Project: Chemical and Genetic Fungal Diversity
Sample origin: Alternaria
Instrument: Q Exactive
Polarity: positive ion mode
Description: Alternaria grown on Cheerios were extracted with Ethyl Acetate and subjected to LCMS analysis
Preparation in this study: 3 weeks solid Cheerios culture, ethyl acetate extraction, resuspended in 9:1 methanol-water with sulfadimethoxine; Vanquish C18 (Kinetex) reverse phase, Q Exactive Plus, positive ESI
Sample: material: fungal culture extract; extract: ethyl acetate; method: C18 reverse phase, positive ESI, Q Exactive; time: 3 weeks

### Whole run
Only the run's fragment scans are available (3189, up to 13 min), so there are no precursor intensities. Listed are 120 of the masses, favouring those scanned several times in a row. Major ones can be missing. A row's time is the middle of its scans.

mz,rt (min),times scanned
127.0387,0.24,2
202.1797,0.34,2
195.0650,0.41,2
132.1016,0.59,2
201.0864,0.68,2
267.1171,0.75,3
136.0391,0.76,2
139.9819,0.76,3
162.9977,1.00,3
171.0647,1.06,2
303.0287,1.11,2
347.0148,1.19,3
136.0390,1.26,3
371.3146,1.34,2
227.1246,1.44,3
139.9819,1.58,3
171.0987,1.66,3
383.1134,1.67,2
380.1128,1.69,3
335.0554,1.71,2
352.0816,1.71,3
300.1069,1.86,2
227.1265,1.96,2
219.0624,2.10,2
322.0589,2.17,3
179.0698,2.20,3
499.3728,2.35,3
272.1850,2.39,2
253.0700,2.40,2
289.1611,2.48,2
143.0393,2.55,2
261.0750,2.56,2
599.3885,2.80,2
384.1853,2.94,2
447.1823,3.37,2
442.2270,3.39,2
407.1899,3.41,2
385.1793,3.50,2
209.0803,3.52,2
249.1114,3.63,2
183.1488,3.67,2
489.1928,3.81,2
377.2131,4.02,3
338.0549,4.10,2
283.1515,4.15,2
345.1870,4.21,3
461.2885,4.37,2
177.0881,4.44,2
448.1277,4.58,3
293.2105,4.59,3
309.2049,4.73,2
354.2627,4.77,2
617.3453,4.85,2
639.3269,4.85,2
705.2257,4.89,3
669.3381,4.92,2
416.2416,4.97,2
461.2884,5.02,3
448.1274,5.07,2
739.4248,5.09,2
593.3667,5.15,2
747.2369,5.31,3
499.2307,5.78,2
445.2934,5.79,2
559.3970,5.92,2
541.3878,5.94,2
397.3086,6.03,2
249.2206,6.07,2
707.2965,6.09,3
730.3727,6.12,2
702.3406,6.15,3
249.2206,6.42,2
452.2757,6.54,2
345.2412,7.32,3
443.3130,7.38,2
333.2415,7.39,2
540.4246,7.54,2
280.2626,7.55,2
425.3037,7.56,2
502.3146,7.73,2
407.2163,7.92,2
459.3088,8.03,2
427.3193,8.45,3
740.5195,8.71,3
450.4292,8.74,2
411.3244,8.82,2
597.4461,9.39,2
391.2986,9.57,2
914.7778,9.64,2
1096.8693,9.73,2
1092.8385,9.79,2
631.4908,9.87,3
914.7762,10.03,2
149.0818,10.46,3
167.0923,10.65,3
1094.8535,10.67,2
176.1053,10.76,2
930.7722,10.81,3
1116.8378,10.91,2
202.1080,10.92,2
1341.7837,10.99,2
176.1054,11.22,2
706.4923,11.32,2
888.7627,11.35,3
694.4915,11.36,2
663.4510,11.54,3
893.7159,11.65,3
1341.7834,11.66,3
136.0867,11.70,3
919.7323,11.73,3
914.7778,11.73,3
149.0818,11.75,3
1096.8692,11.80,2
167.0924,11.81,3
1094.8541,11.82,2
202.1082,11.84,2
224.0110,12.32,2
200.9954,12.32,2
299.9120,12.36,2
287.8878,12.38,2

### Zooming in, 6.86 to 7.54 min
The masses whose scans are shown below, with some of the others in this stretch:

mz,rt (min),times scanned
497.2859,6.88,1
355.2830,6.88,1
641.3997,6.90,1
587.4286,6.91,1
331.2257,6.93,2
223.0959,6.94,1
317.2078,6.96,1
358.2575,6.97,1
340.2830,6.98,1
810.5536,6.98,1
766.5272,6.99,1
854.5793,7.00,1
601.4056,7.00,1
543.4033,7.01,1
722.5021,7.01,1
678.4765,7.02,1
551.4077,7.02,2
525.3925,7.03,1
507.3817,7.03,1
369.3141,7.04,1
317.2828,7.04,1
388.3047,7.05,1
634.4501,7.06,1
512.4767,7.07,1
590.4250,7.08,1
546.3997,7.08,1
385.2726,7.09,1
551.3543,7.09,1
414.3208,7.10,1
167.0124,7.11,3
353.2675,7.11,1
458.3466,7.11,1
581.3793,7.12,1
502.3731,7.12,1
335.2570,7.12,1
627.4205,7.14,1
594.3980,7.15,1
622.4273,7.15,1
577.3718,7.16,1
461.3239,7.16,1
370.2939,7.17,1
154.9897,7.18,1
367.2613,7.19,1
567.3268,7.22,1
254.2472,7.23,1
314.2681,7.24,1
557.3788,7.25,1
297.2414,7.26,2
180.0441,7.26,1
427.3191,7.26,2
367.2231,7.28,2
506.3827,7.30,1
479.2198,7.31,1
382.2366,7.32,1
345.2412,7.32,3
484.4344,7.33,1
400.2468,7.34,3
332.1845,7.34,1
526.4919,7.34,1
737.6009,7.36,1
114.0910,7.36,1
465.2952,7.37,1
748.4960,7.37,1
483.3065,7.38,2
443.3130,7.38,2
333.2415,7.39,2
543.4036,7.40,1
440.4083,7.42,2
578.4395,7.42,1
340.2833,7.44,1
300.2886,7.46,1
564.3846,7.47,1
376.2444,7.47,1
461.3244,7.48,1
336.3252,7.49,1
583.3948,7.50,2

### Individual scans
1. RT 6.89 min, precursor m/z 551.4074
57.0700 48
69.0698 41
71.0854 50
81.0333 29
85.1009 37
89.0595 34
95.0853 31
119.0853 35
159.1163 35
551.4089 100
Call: Ion formula C36H55O4+; adduct and structure open. Confidence 0.94.

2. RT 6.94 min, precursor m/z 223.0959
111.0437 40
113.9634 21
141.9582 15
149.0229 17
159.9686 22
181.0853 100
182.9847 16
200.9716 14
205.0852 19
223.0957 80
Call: Neutral losses: H2O to 205.0852, C2H2O to 181.0853. C12H15O4+; most likely C12H14O4 as [M+H]+. No structure assigned. Confidence 0.89.

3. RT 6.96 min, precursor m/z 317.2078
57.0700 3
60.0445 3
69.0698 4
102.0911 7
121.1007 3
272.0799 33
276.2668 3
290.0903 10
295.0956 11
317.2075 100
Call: Ion formula probably C18H30NaO3+. This scan alone may not settle the call.

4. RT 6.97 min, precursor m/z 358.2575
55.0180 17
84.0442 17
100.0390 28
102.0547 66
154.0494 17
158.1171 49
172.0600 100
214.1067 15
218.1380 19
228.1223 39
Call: C19H36NO5+; most likely C19H35NO5 as [M+H]+. No structure assigned. Confidence 0.88. Class: Carboxylic acids and derivatives.

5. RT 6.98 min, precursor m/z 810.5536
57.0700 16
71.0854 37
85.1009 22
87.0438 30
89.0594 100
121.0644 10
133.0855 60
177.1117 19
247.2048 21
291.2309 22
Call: [M+NH4]+ of C41H76O14; a weak lead is CCCCCCCCCc1ccc(OCCOCCOCCOCCOCCOCCOCCOCCOCCOCCOCCOCCOCCO)cc1 or something close to it. Confidence 0.52.
Candidates for C41H76O14 [M+NH4]+, with the chance of each: CCCCCCCCCc1ccc(OCCOCCOCCOCCOCCOCCOCCOCCOCCOCCOCCOCCOCCO)cc1, p=0.23 | CCCCCCC(C)(C)c1ccc(OCCOCCOCCOCCOCCOCCOCCOCCOCCOCCOCCOCCOCCO)cc1, p=0.05 | CCC(C)CCC(CC)c1ccc(OCCOCCOCCOCCOCCOCCOCCOCCOCCOCCOCCOCCOCCO)cc1, p=0.05 | CCCCCC(C)(CC)c1ccc(OCCOCCOCCOCCOCCOCCOCCOCCOCCOCCOCCOCCOCCO)cc1, p=0.03 | something else, p=0.64

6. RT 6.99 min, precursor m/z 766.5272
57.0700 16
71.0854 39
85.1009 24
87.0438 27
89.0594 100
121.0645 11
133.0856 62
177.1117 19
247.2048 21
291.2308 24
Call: [M+NH4]+ of C39H72O13; a weak lead is CCCCCCCCCc1ccc(OCCOCCOCCOCCOCCOCCOCCOCCOCCOCCOCCOCCO)cc1 or something close to it. Confidence 0.52.
Candidates for C39H72O13 [M+NH4]+, with the chance of each: CCCCCCCCCc1ccc(OCCOCCOCCOCCOCCOCCOCCOCCOCCOCCOCCOCCO)cc1, p=0.33 | CCCCCCC(C)(C)c1ccc(OCCOCCOCCOCCOCCOCCOCCOCCOCCOCCOCCOCCO)cc1, p=0.04 | something else, p=0.63

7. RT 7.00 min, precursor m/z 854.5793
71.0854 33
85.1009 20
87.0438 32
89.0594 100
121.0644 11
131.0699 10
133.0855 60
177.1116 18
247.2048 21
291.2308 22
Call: [M+NH4]+ of C43H80O15; a weak lead is CCCCCCCCCc1ccc(OCCOCCOCCOCCOCCOCCOCCOCCOCCOCCOCCOCCOCCOCCO)cc1 or something close to it. Confidence 0.52. Class: Phenol ethers.
Candidates for C43H80O15 [M+NH4]+, with the chance of each: CCCCCCCCCc1ccc(OCCOCCOCCOCCOCCOCCOCCOCCOCCOCCOCCOCCOCCOCCO)cc1, p=0.33 | CCC(C)CCC(CC)c1ccc(OCCOCCOCCOCCOCCOCCOCCOCCOCCOCCOCCOCCOCCOCCO)cc1, p=0.06 | CCCCCCC(C)(C)c1ccc(OCCOCCOCCOCCOCCOCCOCCOCCOCCOCCOCCOCCOCCOCCO)cc1, p=0.04 | something else, p=0.57

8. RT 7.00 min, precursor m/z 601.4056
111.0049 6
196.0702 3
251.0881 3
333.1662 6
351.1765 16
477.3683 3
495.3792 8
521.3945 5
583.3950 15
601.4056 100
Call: C34H58NaO7+; most likely C34H58O7 as [M+Na]+. No structure assigned. Confidence 0.98.

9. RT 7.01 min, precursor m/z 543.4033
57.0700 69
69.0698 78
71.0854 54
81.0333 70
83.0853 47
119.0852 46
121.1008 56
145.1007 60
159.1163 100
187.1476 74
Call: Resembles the [M+H-H2O]+ spectrum of Alisol F 24-acetate (CC(=O)OC(C1CC(C)C2=C3CC(O)C4C5(C)CCC(=O)C(C)(C)C5CCC4(C)C3(C)CC2O1)C(C)(C)O, m/z 513.3575); the precursor differs by +C2H6. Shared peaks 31, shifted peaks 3. That gives C34H55O5+. Treat the relationship as a lead only.

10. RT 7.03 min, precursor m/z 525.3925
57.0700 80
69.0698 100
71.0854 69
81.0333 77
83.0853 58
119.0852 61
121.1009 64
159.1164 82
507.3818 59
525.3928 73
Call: Ion formula C34H53O4+; adduct and structure open. Confidence 1.00. Class: Prenol lipids.

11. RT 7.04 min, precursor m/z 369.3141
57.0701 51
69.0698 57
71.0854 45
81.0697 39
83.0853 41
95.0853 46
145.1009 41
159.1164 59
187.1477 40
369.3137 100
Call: Ion formula C26H41O+; adduct and structure open. Confidence 0.98.

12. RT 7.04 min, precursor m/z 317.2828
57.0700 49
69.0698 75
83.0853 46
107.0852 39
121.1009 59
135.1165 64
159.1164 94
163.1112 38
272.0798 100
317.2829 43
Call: Ion formula probably C22H37O+. Confidence 0.66.

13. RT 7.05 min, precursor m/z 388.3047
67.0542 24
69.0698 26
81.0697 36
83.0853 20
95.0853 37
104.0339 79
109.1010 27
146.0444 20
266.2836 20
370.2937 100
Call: C21H42NO5+; most likely C21H41NO5 as [M+H]+. No structure assigned. Confidence 0.96.

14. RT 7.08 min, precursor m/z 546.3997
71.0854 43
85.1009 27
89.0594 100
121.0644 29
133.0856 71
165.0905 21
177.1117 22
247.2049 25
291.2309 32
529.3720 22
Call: Neutral losses: NH3 to 529.3720. [M+NH4]+ of C29H52O8; a weak lead is CCCCCCCCCc1ccc(OCCOCCOCCOCCOCCOCCOCCO)cc1 or something close to it. Confidence 0.52. Class: Benzene and substituted derivatives.
Candidates for C29H52O8 [M+NH4]+, with the chance of each: CCCCCCCCCc1ccc(OCCOCCOCCOCCOCCOCCOCCO)cc1, p=0.22 | CCCCCCC(C)(C)c1ccc(OCCOCCOCCOCCOCCOCCOCCO)cc1, p=0.18 | something else, p=0.60

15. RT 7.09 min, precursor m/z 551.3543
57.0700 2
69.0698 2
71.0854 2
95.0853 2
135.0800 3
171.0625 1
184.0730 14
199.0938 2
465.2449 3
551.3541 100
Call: Elutes with scan 14, and the two masses fit one molecule, C29H52O8, as [M+NH4]+ there and [M+Na]+ here. Going by this scan only: Low-mass fragments fit 135.0800 C9H11O+, 95.0853 C7H11+, 71.0854 C5H11+, 69.0698 C5H9+, 57.0700 C4H9+. Formula candidates: C29H52NaO8+ 0.11. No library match.

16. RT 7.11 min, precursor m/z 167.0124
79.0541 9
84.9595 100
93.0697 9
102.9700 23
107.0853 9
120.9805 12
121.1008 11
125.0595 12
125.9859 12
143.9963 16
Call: Ion formula probably C11H3O2+. Possibly formed in the source.

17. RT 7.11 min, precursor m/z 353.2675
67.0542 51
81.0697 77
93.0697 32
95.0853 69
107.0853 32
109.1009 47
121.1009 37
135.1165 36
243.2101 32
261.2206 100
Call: [M+H]+ of MG 18:3, C21H36O4. Confidence 0.93.

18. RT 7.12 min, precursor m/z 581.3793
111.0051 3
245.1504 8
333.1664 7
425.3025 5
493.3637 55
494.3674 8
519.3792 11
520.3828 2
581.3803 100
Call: Ion formula probably C34H54NaO6+. Confidence 0.57.

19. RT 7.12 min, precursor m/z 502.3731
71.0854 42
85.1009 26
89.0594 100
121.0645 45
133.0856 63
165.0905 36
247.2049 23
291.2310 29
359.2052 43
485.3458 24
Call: Neutral losses: NH3 to 485.3458. C27H52NO7+; most likely C27H48O7 as [M+NH4]+. No structure assigned. Confidence 0.98. Class: Benzene and substituted derivatives.
Candidates for C27H48O7 [M+NH4]+, with the chance of each: CCCCCCC(C)(C)c1ccc(OCCOCCOCCOCCOCCOCCO)cc1, p=0.21 | CCCCCCCCCc1ccc(OCCOCCOCCOCCOCCOCCO)cc1, p=0.14 | something else, p=0.65

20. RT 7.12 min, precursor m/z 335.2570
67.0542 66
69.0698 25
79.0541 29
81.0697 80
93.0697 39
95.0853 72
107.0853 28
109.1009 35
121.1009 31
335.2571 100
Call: Elutes with scan 17, and the two masses fit one molecule, C21H36O4, as [M+H]+ there and [M+H-H2O]+ here. Tentatively the lipid MG 18:3 (C21H36O4, [M+H-H2O]+). Confidence 0.50.

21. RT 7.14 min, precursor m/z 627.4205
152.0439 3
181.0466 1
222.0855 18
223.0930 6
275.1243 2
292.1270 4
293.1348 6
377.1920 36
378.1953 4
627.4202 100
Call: Ion formula probably C36H60NaO7+. This ion alone may not settle the call. Confidence 0.57.

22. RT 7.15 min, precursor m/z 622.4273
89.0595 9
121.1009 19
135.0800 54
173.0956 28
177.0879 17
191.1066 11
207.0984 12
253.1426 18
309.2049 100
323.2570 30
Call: C35H60NO8+; most likely C35H56O8 as [M+NH4]+. No structure assigned. Confidence 0.78.

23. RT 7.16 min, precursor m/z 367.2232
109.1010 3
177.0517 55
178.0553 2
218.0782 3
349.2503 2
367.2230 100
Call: Ion formula probably C22H32NaO3+. Confidence 0.81.
Candidates for C22H32O3 [M+Na]+, with the chance of each: Tricycloalternarene 4a, COC1CCC(=O)C2=C1OC1(C)CC=C(C(C)CCC=C(C)C)C1C2, p=0.19 | Tricycloalternarene 4b, COC1CCC2=C(CC3C(C(C)CCC=C(C)C)=CCC3(C)O2)C1=O, p=0.16 | something else, p=0.65

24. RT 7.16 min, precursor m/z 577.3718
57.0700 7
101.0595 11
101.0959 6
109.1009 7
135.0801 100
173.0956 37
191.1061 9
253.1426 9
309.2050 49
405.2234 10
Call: C33H53O8+; most likely C33H52O8 as [M+H]+. No structure assigned. Confidence 0.79.
Candidates for C33H52O8 [M+H]+, with the chance of each: CCCCOCCOCC(O)COc1ccc(C(C)(C)c2ccc(OCC(O)COCCOCCCC)cc2)cc1 (in silico), p=0.17 | something else, p=0.83

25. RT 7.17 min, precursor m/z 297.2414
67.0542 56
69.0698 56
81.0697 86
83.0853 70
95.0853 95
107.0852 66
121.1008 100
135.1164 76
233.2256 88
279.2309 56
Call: Neutral losses: H2O to 279.2309, CH2O2 + H2O to 233.2256. Ion formula C18H33O3+; adduct and structure open. Confidence 1.00.

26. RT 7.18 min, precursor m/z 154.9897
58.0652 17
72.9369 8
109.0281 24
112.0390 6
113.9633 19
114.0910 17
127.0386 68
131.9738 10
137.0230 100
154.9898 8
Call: Probably not a sample metabolite as such: iron adduct ion, FeC4H7N2O+. This scan alone may not settle the call. Confidence 0.91.

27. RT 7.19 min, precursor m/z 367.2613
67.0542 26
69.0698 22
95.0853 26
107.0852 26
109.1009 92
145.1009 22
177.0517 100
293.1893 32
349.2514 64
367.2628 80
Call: Neutral losses: H2O to 349.2514. Ion formula C25H35O2+; adduct and structure open. Confidence 1.00.

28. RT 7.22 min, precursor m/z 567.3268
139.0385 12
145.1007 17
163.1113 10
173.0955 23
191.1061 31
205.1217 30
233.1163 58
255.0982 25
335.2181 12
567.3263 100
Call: C32H48NaO7+; most likely C32H48O7 as [M+Na]+. No structure assigned. This scan alone may not settle the call. Confidence 0.84.

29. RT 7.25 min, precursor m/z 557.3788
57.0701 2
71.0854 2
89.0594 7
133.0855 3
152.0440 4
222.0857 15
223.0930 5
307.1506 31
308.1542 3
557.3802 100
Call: Low-mass fragments fit 133.0855 C6H13O3+, 89.0594 C4H9O2+, 71.0854 C5H11+, 57.0701 C4H9+. Possible markers: 89.0594 (polyethylene glycol unit). Formula candidates: C32H54NaO6+ 0.10. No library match.

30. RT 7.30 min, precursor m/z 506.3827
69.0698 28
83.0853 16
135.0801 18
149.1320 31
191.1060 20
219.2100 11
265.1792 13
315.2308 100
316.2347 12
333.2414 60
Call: C30H52NO5+; most likely C30H48O5 as [M+NH4]+. No structure assigned. Confidence 0.84.

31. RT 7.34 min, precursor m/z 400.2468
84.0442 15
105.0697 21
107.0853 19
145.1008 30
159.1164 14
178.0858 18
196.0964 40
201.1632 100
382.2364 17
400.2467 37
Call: Altersetin, C24H33NO4, [M+H]+, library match (level 2). SMILES C(=CC)C=CC1C=CC2CC(C)CCC2C1(C)C(O)=C1C(=O)C(C(C)O)N=C1O The spectrum does not separate it from CC=CC=CC1C=CC2CC(C)CCC2C1(C)C(=O)c1c(O)[nH]c(C(C)O)c1O.

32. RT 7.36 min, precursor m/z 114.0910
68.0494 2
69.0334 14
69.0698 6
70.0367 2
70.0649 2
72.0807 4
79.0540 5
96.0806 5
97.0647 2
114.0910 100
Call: Ion formula C6H12NO+; adduct and structure open. Confidence 1.00.

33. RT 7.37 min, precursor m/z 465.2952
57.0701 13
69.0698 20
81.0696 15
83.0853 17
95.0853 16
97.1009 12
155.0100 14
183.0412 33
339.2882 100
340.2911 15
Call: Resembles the [M+H]+ spectrum of LPA 18:1 (m/z 437.2663); the precursor differs by +C2H4. 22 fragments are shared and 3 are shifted. Likely C23H45O7P, observed as [M+H]+. The formula is firmer than the structure.

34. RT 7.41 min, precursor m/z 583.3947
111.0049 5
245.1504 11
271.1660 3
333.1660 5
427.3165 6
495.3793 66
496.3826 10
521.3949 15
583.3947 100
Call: C34H56NaO6+; most likely C34H56O6 as [M+Na]+. No structure assigned. Confidence 0.95. Class: Prenol lipids.

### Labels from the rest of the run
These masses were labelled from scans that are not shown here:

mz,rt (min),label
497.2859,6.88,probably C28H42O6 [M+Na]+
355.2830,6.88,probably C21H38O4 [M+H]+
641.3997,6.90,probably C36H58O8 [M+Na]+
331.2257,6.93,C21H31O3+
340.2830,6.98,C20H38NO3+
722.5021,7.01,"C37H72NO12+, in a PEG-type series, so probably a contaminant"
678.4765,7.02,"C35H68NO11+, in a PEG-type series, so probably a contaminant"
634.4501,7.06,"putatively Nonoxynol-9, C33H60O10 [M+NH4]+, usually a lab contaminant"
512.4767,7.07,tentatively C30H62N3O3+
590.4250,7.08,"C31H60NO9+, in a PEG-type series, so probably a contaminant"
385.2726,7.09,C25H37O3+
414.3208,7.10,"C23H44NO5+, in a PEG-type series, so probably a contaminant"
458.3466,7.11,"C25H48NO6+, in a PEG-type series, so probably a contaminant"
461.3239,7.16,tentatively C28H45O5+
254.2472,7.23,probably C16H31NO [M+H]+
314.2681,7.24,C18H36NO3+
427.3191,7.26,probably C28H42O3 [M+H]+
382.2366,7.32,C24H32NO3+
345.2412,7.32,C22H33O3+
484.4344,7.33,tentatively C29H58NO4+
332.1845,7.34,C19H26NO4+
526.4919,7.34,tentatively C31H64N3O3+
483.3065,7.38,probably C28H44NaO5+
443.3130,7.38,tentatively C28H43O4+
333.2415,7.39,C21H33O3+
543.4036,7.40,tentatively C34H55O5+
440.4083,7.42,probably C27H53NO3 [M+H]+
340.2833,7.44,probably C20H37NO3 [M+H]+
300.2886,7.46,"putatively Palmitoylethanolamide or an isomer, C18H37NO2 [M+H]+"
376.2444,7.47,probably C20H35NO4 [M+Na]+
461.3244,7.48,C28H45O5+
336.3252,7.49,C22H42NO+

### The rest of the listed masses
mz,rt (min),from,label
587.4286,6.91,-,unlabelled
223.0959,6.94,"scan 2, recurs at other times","probably C12H14O4 [M+H]+ (perhaps background, or a peak's tail)"
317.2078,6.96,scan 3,tentatively C18H30NaO3+
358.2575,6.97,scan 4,probably C19H35NO5 [M+H]+
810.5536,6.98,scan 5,"tentatively CCCCCCCCCc1ccc(OCCOCCOCCOCCOCCOCCOCCOCCOCCOCCOCCOCCOCCO)cc1 or an isomer, C41H76O14 [M+NH4]+, usually a lab contaminant"
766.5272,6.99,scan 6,"tentatively CCCCCCCCCc1ccc(OCCOCCOCCOCCOCCOCCOCCOCCOCCOCCOCCOCCO)cc1 or an isomer, C39H72O13 [M+NH4]+, usually a lab contaminant"
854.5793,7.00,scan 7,"tentatively CCCCCCCCCc1ccc(OCCOCCOCCOCCOCCOCCOCCOCCOCCOCCOCCOCCOCCOCCO)cc1 or an isomer, C43H80O15 [M+NH4]+, usually a lab contaminant"
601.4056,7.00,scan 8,probably C34H58O7 [M+Na]+
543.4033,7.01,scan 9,C34H55O5+
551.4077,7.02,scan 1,C36H55O4+
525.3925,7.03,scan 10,C34H53O4+
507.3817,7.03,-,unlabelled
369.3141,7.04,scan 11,C26H41O+
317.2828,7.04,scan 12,tentatively C22H37O+
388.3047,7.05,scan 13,probably C21H41NO5 [M+H]+
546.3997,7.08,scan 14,"tentatively CCCCCCCCCc1ccc(OCCOCCOCCOCCOCCOCCOCCO)cc1 or an isomer, C29H52O8 [M+NH4]+, usually a lab contaminant"
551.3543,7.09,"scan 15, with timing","probably [M+Na]+ of the molecule that gives 546.3997 (tentatively CCCCCCCCCc1ccc(OCCOCCOCCOCCOCCOCCOCCO)cc1 or an isomer), usually a lab contaminant"
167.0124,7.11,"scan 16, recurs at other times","tentatively C11H3O2+ (perhaps background, or a peak's tail)"
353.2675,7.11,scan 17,"MG 18:3, C21H36O4 [M+H]+"
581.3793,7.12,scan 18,tentatively C34H54NaO6+
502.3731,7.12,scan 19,"probably C27H48O7 [M+NH4]+, in a PEG-type series, so probably a contaminant"
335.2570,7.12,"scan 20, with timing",probably [M+H-H2O]+ of the molecule that gives 353.2675 (MG 18:3)
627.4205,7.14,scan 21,tentatively C36H60NaO7+
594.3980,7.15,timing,probably [M+NH4]+ of the molecule that gives 577.3718 (C33H52O8)
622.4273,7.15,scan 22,probably C35H56O8 [M+NH4]+
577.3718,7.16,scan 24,probably C33H52O8 [M+H]+
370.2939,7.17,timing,probably [M+NH4]+ of the molecule that gives 353.2675 (MG 18:3)
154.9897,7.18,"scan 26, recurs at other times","probably an iron adduct ion (perhaps background, or a peak's tail)"
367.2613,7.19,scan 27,C25H35O2+
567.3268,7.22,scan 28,probably C32H48O7 [M+Na]+
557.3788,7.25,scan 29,unlabelled
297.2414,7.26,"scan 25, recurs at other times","C18H33O3+ (perhaps background, or a peak's tail)"
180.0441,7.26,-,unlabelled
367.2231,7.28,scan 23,tentatively C22H32NaO3+
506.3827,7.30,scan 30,probably C30H48O5 [M+NH4]+
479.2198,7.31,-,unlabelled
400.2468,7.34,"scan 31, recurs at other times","putatively Altersetin or an isomer, C24H33NO4 [M+H]+ (perhaps background, or a peak's tail)"
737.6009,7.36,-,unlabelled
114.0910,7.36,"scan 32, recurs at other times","C6H12NO+ (perhaps background, or a peak's tail)"
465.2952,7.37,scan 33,probably C23H45O7P [M+H]+
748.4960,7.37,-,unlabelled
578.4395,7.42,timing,probably [M+NH4]+ of the molecule that gives 583.3948 (C34H56O6)
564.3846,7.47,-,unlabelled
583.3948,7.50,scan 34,probably C34H56O6 [M+Na]+

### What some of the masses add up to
- At 7.08 min, 2 masses probably come from one molecule, tentatively CCCCCCCCCc1ccc(OCCOCCOCCOCCOCCOCCOCCO)cc1 or an isomer (C29H52O8), usually a lab contaminant: 546.3997 [M+NH4]+ and 551.3543 [M+Na]+.
- At 7.11 min, 3 masses probably come from one molecule, MG 18:3 (C21H36O4): 353.2675 [M+H]+, 370.2939 [M+NH4]+ and 335.2570 [M+H-H2O]+.
- At 7.16 min, 2 masses probably come from one molecule, C33H52O8: 577.3718 [M+H]+ and 594.3980 [M+NH4]+.
- At 7.50 min, 2 masses probably come from one molecule, C34H56O6: 583.3948 [M+Na]+ and 578.4395 [M+NH4]+.